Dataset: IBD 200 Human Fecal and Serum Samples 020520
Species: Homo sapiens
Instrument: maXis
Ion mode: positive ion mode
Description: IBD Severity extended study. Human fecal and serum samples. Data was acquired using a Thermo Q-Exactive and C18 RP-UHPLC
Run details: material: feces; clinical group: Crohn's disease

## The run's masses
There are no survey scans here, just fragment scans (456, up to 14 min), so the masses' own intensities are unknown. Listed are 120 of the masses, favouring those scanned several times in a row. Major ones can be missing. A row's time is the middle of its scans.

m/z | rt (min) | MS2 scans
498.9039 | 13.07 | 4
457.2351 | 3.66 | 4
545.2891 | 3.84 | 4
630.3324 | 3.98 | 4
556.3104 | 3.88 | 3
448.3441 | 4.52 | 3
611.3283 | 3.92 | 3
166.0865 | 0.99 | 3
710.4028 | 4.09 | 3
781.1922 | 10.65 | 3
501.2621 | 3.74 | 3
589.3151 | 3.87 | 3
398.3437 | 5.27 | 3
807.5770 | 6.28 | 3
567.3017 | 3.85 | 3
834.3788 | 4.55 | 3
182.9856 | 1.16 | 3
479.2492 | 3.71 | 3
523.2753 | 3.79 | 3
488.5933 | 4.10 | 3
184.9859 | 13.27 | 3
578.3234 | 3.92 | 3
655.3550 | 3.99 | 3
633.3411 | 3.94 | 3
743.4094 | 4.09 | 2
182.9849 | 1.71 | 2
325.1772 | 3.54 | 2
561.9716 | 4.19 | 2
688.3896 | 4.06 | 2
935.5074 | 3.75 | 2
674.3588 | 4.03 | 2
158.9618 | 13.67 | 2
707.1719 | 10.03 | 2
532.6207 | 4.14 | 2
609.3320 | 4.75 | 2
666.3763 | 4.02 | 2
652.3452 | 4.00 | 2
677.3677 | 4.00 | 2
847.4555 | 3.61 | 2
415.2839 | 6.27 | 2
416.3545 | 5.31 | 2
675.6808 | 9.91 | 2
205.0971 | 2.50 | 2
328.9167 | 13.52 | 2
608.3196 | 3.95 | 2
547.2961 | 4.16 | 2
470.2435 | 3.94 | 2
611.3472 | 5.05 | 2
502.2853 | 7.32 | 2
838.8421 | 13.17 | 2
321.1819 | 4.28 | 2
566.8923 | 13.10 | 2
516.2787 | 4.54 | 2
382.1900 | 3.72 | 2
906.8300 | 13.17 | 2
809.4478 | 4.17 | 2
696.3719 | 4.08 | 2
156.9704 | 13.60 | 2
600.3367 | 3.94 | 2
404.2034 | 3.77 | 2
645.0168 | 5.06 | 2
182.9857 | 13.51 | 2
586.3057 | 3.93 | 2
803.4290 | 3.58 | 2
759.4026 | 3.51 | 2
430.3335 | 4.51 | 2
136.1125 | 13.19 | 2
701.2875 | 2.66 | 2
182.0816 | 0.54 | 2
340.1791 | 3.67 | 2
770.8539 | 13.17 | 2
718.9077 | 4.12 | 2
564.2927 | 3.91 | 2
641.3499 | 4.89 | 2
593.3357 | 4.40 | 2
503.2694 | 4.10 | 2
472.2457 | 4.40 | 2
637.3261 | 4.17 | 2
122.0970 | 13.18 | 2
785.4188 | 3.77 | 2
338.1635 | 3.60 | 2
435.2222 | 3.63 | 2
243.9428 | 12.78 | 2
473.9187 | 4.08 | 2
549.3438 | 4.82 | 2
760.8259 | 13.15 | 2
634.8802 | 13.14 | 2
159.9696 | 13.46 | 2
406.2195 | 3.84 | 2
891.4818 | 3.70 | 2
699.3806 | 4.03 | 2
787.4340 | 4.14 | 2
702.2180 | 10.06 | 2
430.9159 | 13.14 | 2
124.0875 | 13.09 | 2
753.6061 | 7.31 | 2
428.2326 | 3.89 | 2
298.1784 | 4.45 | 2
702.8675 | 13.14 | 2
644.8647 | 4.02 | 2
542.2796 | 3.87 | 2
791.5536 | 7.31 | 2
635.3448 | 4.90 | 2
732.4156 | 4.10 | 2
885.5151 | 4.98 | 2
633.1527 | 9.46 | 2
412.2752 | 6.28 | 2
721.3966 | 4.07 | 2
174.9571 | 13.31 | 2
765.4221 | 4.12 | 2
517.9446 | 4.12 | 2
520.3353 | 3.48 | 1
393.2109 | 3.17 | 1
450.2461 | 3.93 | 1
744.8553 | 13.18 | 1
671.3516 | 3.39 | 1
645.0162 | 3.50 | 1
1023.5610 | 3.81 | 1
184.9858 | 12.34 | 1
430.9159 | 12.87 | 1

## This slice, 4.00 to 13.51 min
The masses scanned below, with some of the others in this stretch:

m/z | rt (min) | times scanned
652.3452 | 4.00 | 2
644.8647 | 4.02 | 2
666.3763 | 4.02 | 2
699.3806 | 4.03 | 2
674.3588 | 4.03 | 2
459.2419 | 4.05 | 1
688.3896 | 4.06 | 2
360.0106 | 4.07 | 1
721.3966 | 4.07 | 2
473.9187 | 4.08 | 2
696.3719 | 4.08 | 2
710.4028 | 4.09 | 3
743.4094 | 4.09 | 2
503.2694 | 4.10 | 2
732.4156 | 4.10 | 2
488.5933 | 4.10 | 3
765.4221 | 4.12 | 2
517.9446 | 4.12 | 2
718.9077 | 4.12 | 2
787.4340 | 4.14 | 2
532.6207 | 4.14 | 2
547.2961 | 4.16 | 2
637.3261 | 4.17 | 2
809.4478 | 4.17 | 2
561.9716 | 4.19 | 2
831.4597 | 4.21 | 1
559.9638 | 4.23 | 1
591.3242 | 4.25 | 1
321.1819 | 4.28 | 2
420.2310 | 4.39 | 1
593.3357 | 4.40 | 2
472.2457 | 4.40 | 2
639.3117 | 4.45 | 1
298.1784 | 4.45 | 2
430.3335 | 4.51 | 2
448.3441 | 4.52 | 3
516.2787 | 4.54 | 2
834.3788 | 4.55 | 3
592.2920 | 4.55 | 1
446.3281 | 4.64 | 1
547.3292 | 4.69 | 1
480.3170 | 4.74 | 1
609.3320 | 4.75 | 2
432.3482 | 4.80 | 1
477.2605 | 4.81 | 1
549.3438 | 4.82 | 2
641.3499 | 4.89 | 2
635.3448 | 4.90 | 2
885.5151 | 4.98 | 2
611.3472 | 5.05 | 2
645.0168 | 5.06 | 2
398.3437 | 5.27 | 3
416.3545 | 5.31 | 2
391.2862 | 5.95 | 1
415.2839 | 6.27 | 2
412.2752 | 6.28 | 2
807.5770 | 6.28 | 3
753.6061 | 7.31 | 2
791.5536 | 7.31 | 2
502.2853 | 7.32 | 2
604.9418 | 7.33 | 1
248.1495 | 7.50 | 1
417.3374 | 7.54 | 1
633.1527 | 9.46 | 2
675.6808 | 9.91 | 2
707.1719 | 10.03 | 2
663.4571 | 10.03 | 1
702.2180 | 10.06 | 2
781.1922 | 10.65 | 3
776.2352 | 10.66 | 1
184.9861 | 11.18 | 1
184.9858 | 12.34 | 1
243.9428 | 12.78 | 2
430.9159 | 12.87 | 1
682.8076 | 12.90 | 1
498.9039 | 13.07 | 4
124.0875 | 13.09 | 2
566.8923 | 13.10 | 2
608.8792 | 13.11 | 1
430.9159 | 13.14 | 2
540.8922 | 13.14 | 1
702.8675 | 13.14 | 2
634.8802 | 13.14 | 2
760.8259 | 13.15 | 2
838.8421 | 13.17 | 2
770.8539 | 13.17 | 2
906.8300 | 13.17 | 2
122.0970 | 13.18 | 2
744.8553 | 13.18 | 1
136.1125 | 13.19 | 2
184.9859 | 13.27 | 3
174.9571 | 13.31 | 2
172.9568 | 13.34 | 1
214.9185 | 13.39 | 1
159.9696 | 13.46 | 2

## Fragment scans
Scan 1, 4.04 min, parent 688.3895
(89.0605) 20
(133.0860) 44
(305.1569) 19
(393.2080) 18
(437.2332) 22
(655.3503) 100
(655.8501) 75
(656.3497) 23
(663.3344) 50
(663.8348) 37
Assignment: Fragments with one fitting formula: 89.0605 C4H9O2+. Possible markers: 89.0605 (polyethylene glycol unit). Formula: undetermined. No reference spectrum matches.

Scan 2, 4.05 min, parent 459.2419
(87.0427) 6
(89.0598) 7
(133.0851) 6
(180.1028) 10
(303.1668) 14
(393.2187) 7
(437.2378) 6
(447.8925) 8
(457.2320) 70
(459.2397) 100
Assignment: Fragments with one fitting formula: 89.0598 C4H9O2+, 87.0427 C4H7O2+. Formula: undetermined. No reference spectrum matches.

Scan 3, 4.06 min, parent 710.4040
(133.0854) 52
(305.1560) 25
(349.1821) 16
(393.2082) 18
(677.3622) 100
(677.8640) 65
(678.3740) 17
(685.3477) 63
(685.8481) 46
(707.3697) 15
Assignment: Losses from the precursor: CH4O to 678.3740. Formula: undetermined. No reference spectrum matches.

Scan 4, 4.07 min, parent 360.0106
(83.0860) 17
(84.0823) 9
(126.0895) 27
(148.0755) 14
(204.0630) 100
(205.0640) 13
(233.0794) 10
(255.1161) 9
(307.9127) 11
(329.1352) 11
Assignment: Fragments with one fitting formula: 84.0823 C5H10N+, 83.0860 C6H11+. Formula: undetermined. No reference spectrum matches.

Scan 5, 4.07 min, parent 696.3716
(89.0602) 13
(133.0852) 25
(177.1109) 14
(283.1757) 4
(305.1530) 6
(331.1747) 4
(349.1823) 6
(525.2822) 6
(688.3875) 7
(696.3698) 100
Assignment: Fragments with one fitting formula: 89.0602 C4H9O2+. Possible markers: 89.0602 (polyethylene glycol unit). Tentative formulas, best first: C39H54NO10+, score 0.11. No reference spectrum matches.

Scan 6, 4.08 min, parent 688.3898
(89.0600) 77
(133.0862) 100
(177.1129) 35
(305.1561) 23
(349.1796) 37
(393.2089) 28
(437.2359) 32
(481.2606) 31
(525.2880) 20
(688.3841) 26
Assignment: Fragments with one fitting formula: 89.0600 C4H9O2+. Possible markers: 89.0600 (polyethylene glycol unit). Tentative formulas, best first: C34H58NO13+, score 0.36. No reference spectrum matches.

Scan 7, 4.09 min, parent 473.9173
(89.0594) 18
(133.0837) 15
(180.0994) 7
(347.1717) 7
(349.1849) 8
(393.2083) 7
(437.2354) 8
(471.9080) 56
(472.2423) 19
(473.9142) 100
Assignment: Fragments with one fitting formula: 89.0594 C4H9O2+. Possible markers: 89.0594 (polyethylene glycol unit). Formula: undetermined. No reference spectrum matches.

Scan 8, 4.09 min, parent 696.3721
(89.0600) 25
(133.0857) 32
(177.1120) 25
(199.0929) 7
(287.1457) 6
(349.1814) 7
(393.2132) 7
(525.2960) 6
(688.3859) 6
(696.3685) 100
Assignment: Fragments with one fitting formula: 89.0600 C4H9O2+. Possible markers: 89.0600 (polyethylene glycol unit). Formula: undetermined. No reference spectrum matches.

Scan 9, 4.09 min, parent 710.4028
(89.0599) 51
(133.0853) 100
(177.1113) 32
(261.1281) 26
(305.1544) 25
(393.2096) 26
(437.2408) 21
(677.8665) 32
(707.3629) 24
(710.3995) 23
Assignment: Fragments with one fitting formula: 89.0599 C4H9O2+. Possible markers: 89.0599 (polyethylene glycol unit). Formula: undetermined. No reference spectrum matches.

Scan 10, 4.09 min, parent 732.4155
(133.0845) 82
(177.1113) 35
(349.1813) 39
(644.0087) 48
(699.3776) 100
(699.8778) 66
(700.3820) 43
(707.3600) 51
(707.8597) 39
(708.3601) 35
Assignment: Formula: undetermined. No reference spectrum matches.

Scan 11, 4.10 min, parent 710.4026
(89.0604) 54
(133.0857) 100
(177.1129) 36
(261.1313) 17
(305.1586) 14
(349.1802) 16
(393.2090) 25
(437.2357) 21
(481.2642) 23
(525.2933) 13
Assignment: Fragments with one fitting formula: 89.0604 C4H9O2+. Possible markers: 89.0604 (polyethylene glycol unit). Formula: undetermined. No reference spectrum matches.

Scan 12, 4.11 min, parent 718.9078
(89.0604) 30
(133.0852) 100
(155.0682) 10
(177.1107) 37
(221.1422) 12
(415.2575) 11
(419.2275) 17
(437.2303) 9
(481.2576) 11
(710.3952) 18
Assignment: Fragments with one fitting formula: 89.0604 C4H9O2+. Possible markers: 89.0604 (polyethylene glycol unit). Formula: undetermined. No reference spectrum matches.

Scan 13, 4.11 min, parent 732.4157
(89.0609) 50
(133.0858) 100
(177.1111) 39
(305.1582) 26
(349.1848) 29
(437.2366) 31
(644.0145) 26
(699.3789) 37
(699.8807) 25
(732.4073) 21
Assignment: Fragments with one fitting formula: 89.0609 C4H9O2+. Possible markers: 89.0609 (polyethylene glycol unit). Tentative formulas, best first: C36H62NO14+, score 0.24. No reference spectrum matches.

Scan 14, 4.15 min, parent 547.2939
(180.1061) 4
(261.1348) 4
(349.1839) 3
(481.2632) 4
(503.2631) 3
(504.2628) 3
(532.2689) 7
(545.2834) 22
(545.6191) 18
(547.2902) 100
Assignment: Formula: undetermined. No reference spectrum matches.

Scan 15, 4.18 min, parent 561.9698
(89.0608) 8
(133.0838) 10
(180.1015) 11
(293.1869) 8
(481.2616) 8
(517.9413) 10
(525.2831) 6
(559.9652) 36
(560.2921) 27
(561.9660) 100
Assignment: Fragments with one fitting formula: 89.0608 C4H9O2+. Possible markers: 89.0608 (polyethylene glycol unit). Formula: undetermined. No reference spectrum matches.

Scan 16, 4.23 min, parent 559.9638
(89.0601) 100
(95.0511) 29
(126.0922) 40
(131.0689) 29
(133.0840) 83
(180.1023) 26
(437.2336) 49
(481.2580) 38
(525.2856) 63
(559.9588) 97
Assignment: Fragments with one fitting formula: 89.0601 C4H9O2+. Possible markers: 89.0601 (polyethylene glycol unit). Formula: undetermined. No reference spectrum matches.

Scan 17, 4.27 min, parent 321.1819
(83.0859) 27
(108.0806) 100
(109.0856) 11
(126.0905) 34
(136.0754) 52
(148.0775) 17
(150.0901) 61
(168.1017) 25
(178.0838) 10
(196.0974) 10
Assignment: Likely formula C17H24N2O4 ([M+H]+, ion C17H25N2O4+). Confidence 0.86.
Annotated peaks: 83.0859 = C6H11+; 108.0806 = C7H10N+; 126.0905 = C7H12NO+; 136.0754 = C8H10NO+; 150.0901 = C9H12NO+; 168.1017 = C9H14NO2+; 196.0974 = C10H14NO3+

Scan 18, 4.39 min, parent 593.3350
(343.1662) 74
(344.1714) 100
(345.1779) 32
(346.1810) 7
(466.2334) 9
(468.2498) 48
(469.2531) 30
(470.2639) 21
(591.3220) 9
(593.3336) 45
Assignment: Likely formula C33H44N4O6 ([M+H]+, ion C33H45N4O6+). Confidence 0.87. Likely class: Tetrapyrroles and derivatives.
Candidates for C33H44N4O6 [M+H]+, with the chance of each: CCC1=C(C)C(=O)NC1CC1=NC(=Cc2[nH]c(CC3NC(=O)C(CC)C3C)c(C)c2CCC(=O)O)C(CCC(=O)O)=C1C (in silico) (0.12); CCC=C(C)C(Cc1[nH]c(C=C2N=C(CC3NC(=O)C(C)=C3CC)C(C)=C2CCC(=O)O)c(CCC(=O)O)c1C)NC=O (0.04); not listed (0.84)

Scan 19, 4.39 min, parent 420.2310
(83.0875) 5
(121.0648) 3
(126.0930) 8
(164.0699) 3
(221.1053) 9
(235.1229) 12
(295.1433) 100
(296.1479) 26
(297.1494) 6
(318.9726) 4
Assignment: Tentative composition C25H30N3O3+. Confidence 0.71.
Annotated peaks: 126.0930 = C7H12NO+; 221.1053 = C15H13N2+; 235.1229 = C16H15N2+; 295.1433 = C18H19N2O2+

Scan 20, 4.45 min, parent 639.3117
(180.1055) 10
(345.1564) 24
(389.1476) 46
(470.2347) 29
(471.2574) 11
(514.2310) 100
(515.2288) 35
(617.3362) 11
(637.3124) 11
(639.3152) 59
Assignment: Formula: undetermined. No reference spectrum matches.

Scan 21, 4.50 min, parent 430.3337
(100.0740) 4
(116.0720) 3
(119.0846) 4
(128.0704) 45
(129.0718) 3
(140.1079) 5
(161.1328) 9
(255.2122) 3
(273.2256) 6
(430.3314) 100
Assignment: Likely formula C27H43NO3 ([M+H]+, ion C27H44NO3+). Confidence 0.88.
Annotated peaks: 100.0740 = C5H10NO+; 116.0720 = C5H10NO2+; 119.0846 = C9H11+; 128.0704 = C6H10NO2+; 140.1079 = C8H14NO+; 161.1328 = C12H17+; 255.2122 = C19H27+; 430.3314 = C27H44NO3+ precursor

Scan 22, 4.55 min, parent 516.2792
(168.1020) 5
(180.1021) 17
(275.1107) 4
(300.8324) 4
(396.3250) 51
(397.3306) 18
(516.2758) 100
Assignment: Tentative composition C27H43NNaO5S+. Confidence 0.69.
Annotated peaks: 168.1020 = C9H14NO2+; 180.1021 = C10H14NO2+; 396.3250 = C25H43NNaO+; 516.2758 = C27H43NNaO5S+ precursor

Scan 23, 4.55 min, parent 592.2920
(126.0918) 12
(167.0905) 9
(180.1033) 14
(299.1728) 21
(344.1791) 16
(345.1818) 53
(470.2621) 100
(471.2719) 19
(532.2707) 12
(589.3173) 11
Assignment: Likely formula C29H47NO8S ([M+Na]+, ion C29H47NNaO8S+). A better scan would help confirm this. Confidence 0.77.
Annotated peaks: 126.0918 = C7H12NO+; 345.1818 = C19H30NaO2S+; 532.2707 = C27H43NNaO6S+ loss of C2H4O2

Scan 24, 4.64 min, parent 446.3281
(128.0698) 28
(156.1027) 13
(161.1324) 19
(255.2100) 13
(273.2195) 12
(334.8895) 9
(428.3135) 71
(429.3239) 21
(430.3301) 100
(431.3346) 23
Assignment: Composition C27H44NO4+; not identified further. Confidence 0.99. Likely class: Steroids and steroid derivatives.
Annotated peaks: 128.0698 = C6H10NO2+; 156.1027 = C8H14NO2+; 161.1324 = C12H17+; 255.2100 = C19H27+; 273.2195 = C19H29O+; 428.3135 = C27H42NO3+ loss of H2O

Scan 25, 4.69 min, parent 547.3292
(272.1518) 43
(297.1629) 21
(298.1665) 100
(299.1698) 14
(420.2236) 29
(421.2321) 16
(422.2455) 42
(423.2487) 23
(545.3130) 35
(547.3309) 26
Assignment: Likely formula C32H42N4O4 ([M+H]+, ion C32H43N4O4+). A better scan would help confirm this. Confidence 0.75.
Annotated peaks: 420.2236 = C25H30N3O3+; 423.2487 = C27H35O4+; 547.3309 = C32H43N4O4+ precursor

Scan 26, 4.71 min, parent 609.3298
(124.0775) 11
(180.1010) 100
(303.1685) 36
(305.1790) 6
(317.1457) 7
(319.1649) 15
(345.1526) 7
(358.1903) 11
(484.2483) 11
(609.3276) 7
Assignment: Likely formula C33H44N4O7 ([M+H]+, ion C33H45N4O7+). Confidence 0.83. Likely class: Tetrapyrroles and derivatives.
Annotated peaks: 124.0775 = C7H10NO+; 180.1010 = C10H14NO2+; 319.1649 = C17H23N2O4+; 358.1903 = C23H24N3O+; 609.3276 = C33H45N4O7+ precursor

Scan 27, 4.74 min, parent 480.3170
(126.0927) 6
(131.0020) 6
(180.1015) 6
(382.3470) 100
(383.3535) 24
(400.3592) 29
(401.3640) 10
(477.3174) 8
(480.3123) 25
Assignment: Likely formula C27H45NO4S ([M+H]+, ion C27H46NO4S+). Confidence 0.78.
Annotated peaks: 126.0927 = C7H12NO+; 180.1015 = C10H14NO2+; 382.3470 = C27H44N+ loss of H2O4S; 400.3592 = C27H46NO+ loss of SO3; 480.3123 = C27H46NO4S+ precursor

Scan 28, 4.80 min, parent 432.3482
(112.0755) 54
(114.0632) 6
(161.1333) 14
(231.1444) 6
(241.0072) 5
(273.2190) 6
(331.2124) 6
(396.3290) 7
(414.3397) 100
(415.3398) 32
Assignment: Tentatively CC1CNC2C(C)C3C(CC4C5CCC6CC(O)CCC6(C)C5CCC43C)OC2(O)C1 or a related isomer (C27H45NO3, [M+H]+). Confidence 0.51. Likely class: Steroids and steroid derivatives.
Annotated peaks: 112.0755 = C6H10NO+; 161.1333 = C12H17+; 273.2190 = C19H29O+; 396.3290 = C27H42NO+ loss of 2 H2O; 414.3397 = C27H44NO2+ loss of H2O
Candidates for C27H45NO3 [M+H]+, with the chance of each: CC1CNC2C(C)C3C(CC4C5CCC6CC(O)CCC6(C)C5CCC43C)OC2(O)C1 (0.35); CC1CNC2(CC1O)OC1CC3C4CCC5CC(O)CCC5(C)C4CCC3(C)C1C2C (0.06); Peimine, CC1CCC2N(C1)CC1C3CC4C(CC(O)C5CC(O)CCC54C)C3CCC1C2(C)O (0.03); not listed (0.56)

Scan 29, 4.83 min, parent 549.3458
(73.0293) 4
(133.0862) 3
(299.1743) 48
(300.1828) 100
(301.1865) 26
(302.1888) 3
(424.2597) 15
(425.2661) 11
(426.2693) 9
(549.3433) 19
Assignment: Likely formula C32H44N4O4 ([M+H]+, ion C32H45N4O4+). A better scan would help confirm this. Confidence 0.86.
Annotated peaks: 425.2661 = C27H37O4+; 549.3433 = C32H45N4O4+ precursor

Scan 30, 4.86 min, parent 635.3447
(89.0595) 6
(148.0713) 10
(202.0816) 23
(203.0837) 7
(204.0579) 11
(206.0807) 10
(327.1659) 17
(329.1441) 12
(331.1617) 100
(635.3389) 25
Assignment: Tentative composition C33H48N4NaO7+. Another ion of the same compound would help confirm this. Confidence 0.64.
Annotated peaks: 204.0579 = C4H11N3NaO5+; 635.3389 = C33H48N4NaO7+ precursor

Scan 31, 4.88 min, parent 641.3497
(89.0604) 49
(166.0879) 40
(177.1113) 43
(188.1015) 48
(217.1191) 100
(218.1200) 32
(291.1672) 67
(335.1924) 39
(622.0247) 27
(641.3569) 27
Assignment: Fragments with one fitting formula: 89.0604 C4H9O2+. Possible markers: 89.0604 (polyethylene glycol unit). Formula: undetermined. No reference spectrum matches.

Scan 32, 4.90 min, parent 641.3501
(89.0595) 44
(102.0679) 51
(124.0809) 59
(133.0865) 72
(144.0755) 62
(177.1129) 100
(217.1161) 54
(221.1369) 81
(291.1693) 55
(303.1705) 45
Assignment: Fragments with one fitting formula: 89.0595 C4H9O2+. Possible markers: 89.0595 (polyethylene glycol unit). Formula: undetermined. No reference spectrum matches.

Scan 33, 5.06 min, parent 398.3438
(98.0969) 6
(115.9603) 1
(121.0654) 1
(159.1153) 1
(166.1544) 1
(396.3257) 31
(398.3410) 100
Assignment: Composition C27H44NO+; not identified further.

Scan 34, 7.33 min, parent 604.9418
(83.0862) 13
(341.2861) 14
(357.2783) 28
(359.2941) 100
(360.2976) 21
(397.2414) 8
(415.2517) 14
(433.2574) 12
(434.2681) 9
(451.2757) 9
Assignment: Fragments with one fitting formula: 83.0862 C6H11+. Formula: undetermined. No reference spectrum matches.

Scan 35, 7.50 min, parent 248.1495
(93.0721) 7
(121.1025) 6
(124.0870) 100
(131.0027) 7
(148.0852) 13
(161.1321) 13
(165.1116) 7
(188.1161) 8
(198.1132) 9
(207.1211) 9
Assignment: Fragments with one fitting formula: 121.1025 C9H13+. Tentative formulas, best first: C11H22NO5+, score 0.48. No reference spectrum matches.

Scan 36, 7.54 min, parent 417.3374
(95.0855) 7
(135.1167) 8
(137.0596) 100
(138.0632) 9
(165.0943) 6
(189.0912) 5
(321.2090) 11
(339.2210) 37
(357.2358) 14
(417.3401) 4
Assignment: Likely formula C27H44O3 ([M+H]+, ion C27H45O3+). Confidence 0.73.
Annotated peaks: 95.0855 = C7H11+; 135.1167 = C10H15+; 137.0596 = C8H9O2+; 189.0912 = C12H13O2+; 417.3401 = C27H45O3+ precursor
Candidates for C27H44O3 [M+H]+, with the chance of each: CCCCCCCCC=CCCCCCCCC(=O)CCc1ccc(O)c(OC)c1 (in silico) (0.19); not listed (0.81)

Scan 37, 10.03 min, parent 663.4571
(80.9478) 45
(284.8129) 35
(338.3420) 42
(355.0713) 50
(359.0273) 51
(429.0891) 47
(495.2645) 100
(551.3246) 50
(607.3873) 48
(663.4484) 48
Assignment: Tentative composition C42H64O4P+. Much of the strong signal is not assigned to this ion.

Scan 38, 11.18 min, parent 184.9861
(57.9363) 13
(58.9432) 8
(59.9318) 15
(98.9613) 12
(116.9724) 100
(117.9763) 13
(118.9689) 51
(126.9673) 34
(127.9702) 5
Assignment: Reads as inorganic or metal-containing ion. Confidence 0.80.

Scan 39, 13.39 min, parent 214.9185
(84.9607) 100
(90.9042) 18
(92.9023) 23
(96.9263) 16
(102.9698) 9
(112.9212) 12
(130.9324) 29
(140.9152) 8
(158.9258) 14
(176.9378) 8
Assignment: Reads as inorganic or metal-containing ion. Confidence 0.80.

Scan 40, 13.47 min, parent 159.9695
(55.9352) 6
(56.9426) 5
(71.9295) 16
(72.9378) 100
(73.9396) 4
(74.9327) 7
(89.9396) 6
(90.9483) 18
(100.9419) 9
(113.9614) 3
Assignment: Reads as inorganic or metal-containing ion. Confidence 0.80.

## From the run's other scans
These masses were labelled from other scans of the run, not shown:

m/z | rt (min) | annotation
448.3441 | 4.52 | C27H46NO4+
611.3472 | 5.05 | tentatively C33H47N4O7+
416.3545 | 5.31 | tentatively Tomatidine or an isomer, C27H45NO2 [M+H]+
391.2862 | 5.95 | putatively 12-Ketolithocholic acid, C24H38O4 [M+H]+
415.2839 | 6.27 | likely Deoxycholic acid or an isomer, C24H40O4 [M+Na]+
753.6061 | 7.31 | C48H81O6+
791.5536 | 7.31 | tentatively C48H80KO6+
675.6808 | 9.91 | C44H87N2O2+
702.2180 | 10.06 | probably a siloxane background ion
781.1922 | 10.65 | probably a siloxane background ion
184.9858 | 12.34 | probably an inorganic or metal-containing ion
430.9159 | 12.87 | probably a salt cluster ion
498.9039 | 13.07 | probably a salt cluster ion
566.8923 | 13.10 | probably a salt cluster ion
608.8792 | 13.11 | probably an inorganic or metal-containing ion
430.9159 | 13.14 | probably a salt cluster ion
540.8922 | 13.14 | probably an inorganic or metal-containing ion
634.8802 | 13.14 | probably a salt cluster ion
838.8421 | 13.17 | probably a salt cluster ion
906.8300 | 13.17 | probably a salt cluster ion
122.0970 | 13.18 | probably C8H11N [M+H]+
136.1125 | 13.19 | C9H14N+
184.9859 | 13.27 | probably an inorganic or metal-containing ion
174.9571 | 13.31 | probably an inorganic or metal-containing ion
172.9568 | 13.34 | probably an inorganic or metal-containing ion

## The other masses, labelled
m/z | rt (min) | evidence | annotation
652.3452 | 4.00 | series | likely an ethoxylated polymer, one of a series with steps of C2H4O
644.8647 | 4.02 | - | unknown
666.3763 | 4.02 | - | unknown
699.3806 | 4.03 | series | likely an ethoxylated polymer, one of a series with steps of C2H4O
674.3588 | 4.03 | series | likely an ethoxylated polymer, one of a series with steps of C2H4O
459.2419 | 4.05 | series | likely an ethoxylated polymer, one of a series with steps of C2H4O
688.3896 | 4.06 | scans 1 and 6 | unknown
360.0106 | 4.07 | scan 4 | unknown
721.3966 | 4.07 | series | likely an ethoxylated polymer, one of a series with steps of C2H4O
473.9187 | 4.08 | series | likely an ethoxylated polymer, one of a series with steps of C2H4O
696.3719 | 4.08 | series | likely an ethoxylated polymer, one of a series with steps of C2H4O
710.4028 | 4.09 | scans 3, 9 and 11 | unknown
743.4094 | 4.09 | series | likely an ethoxylated polymer, one of a series with steps of C2H4O
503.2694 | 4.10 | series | likely an ethoxylated polymer, one of a series with steps of C2H4O
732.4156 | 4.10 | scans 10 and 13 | unknown
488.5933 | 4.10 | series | likely an ethoxylated polymer, one of a series with steps of C2H4O
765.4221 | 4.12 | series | likely an ethoxylated polymer, one of a series with steps of C2H4O
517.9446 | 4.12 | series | likely an ethoxylated polymer, one of a series with steps of C2H4O
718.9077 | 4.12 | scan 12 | unknown
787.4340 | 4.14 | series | likely an ethoxylated polymer, one of a series with steps of C2H4O
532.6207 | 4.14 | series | likely an ethoxylated polymer, one of a series with steps of C2H4O
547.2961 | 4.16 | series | likely an ethoxylated polymer, one of a series with steps of C2H4O
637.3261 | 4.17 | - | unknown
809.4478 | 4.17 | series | likely an ethoxylated polymer, one of a series with steps of C2H4O
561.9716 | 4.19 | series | likely an ethoxylated polymer, one of a series with steps of C2H4O
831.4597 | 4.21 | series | likely an ethoxylated polymer, one of a series with steps of C2H4O
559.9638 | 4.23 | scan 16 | unknown
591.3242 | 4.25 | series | likely an ethoxylated polymer, one of a series with steps of C2H4O
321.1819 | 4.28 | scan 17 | probably C17H24N2O4 [M+H]+
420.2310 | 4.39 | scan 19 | tentatively C25H30N3O3+
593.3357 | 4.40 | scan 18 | probably C33H44N4O6 [M+H]+
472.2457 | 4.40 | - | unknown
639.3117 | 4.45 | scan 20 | unknown
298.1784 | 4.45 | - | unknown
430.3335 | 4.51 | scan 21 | probably C27H43NO3 [M+H]+
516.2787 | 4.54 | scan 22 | tentatively C27H43NNaO5S+
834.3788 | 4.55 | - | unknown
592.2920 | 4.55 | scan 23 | probably C29H47NO8S [M+Na]+
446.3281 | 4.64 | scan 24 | C27H44NO4+
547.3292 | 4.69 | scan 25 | probably C32H42N4O4 [M+H]+
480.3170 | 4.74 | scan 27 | probably C27H45NO4S [M+H]+
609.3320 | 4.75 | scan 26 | probably C33H44N4O7 [M+H]+
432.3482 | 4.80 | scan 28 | tentatively CC1CNC2C(C)C3C(CC4C5CCC6CC(O)CCC6(C)C5CCC43C)OC2(O)C1 or an isomer, C27H45NO3 [M+H]+
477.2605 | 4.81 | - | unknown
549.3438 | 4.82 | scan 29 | probably C32H44N4O4 [M+H]+
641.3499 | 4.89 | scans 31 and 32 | unknown
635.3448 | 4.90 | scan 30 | tentatively C33H48N4NaO7+
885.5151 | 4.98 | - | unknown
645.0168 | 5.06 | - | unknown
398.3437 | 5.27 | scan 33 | probably C27H44NO+
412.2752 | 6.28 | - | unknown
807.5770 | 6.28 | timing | probably [2M+Na]+ of the molecule that gives 415.2839 (likely Deoxycholic acid or an isomer)
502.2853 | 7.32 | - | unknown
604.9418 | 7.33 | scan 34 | unknown
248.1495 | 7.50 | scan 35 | unknown
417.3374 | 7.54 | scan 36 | probably C27H44O3 [M+H]+
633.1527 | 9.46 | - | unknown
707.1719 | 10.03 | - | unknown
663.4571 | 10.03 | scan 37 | tentatively C42H64O4P+ (the spectrum may be mixed)
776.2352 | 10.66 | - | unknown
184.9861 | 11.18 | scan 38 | probably an inorganic or metal-containing ion
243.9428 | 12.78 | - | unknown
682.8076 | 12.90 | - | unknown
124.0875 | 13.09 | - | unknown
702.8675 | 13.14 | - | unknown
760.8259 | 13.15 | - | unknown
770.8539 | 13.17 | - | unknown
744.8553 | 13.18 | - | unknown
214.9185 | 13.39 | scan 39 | probably an inorganic or metal-containing ion
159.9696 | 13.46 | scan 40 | probably an inorganic or metal-containing ion

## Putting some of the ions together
- At 6.27 min, 2 masses probably come from one molecule, likely Deoxycholic acid or an isomer (C24H40O4): 415.2839 [M+Na]+ and 807.5770 [2M+Na]+.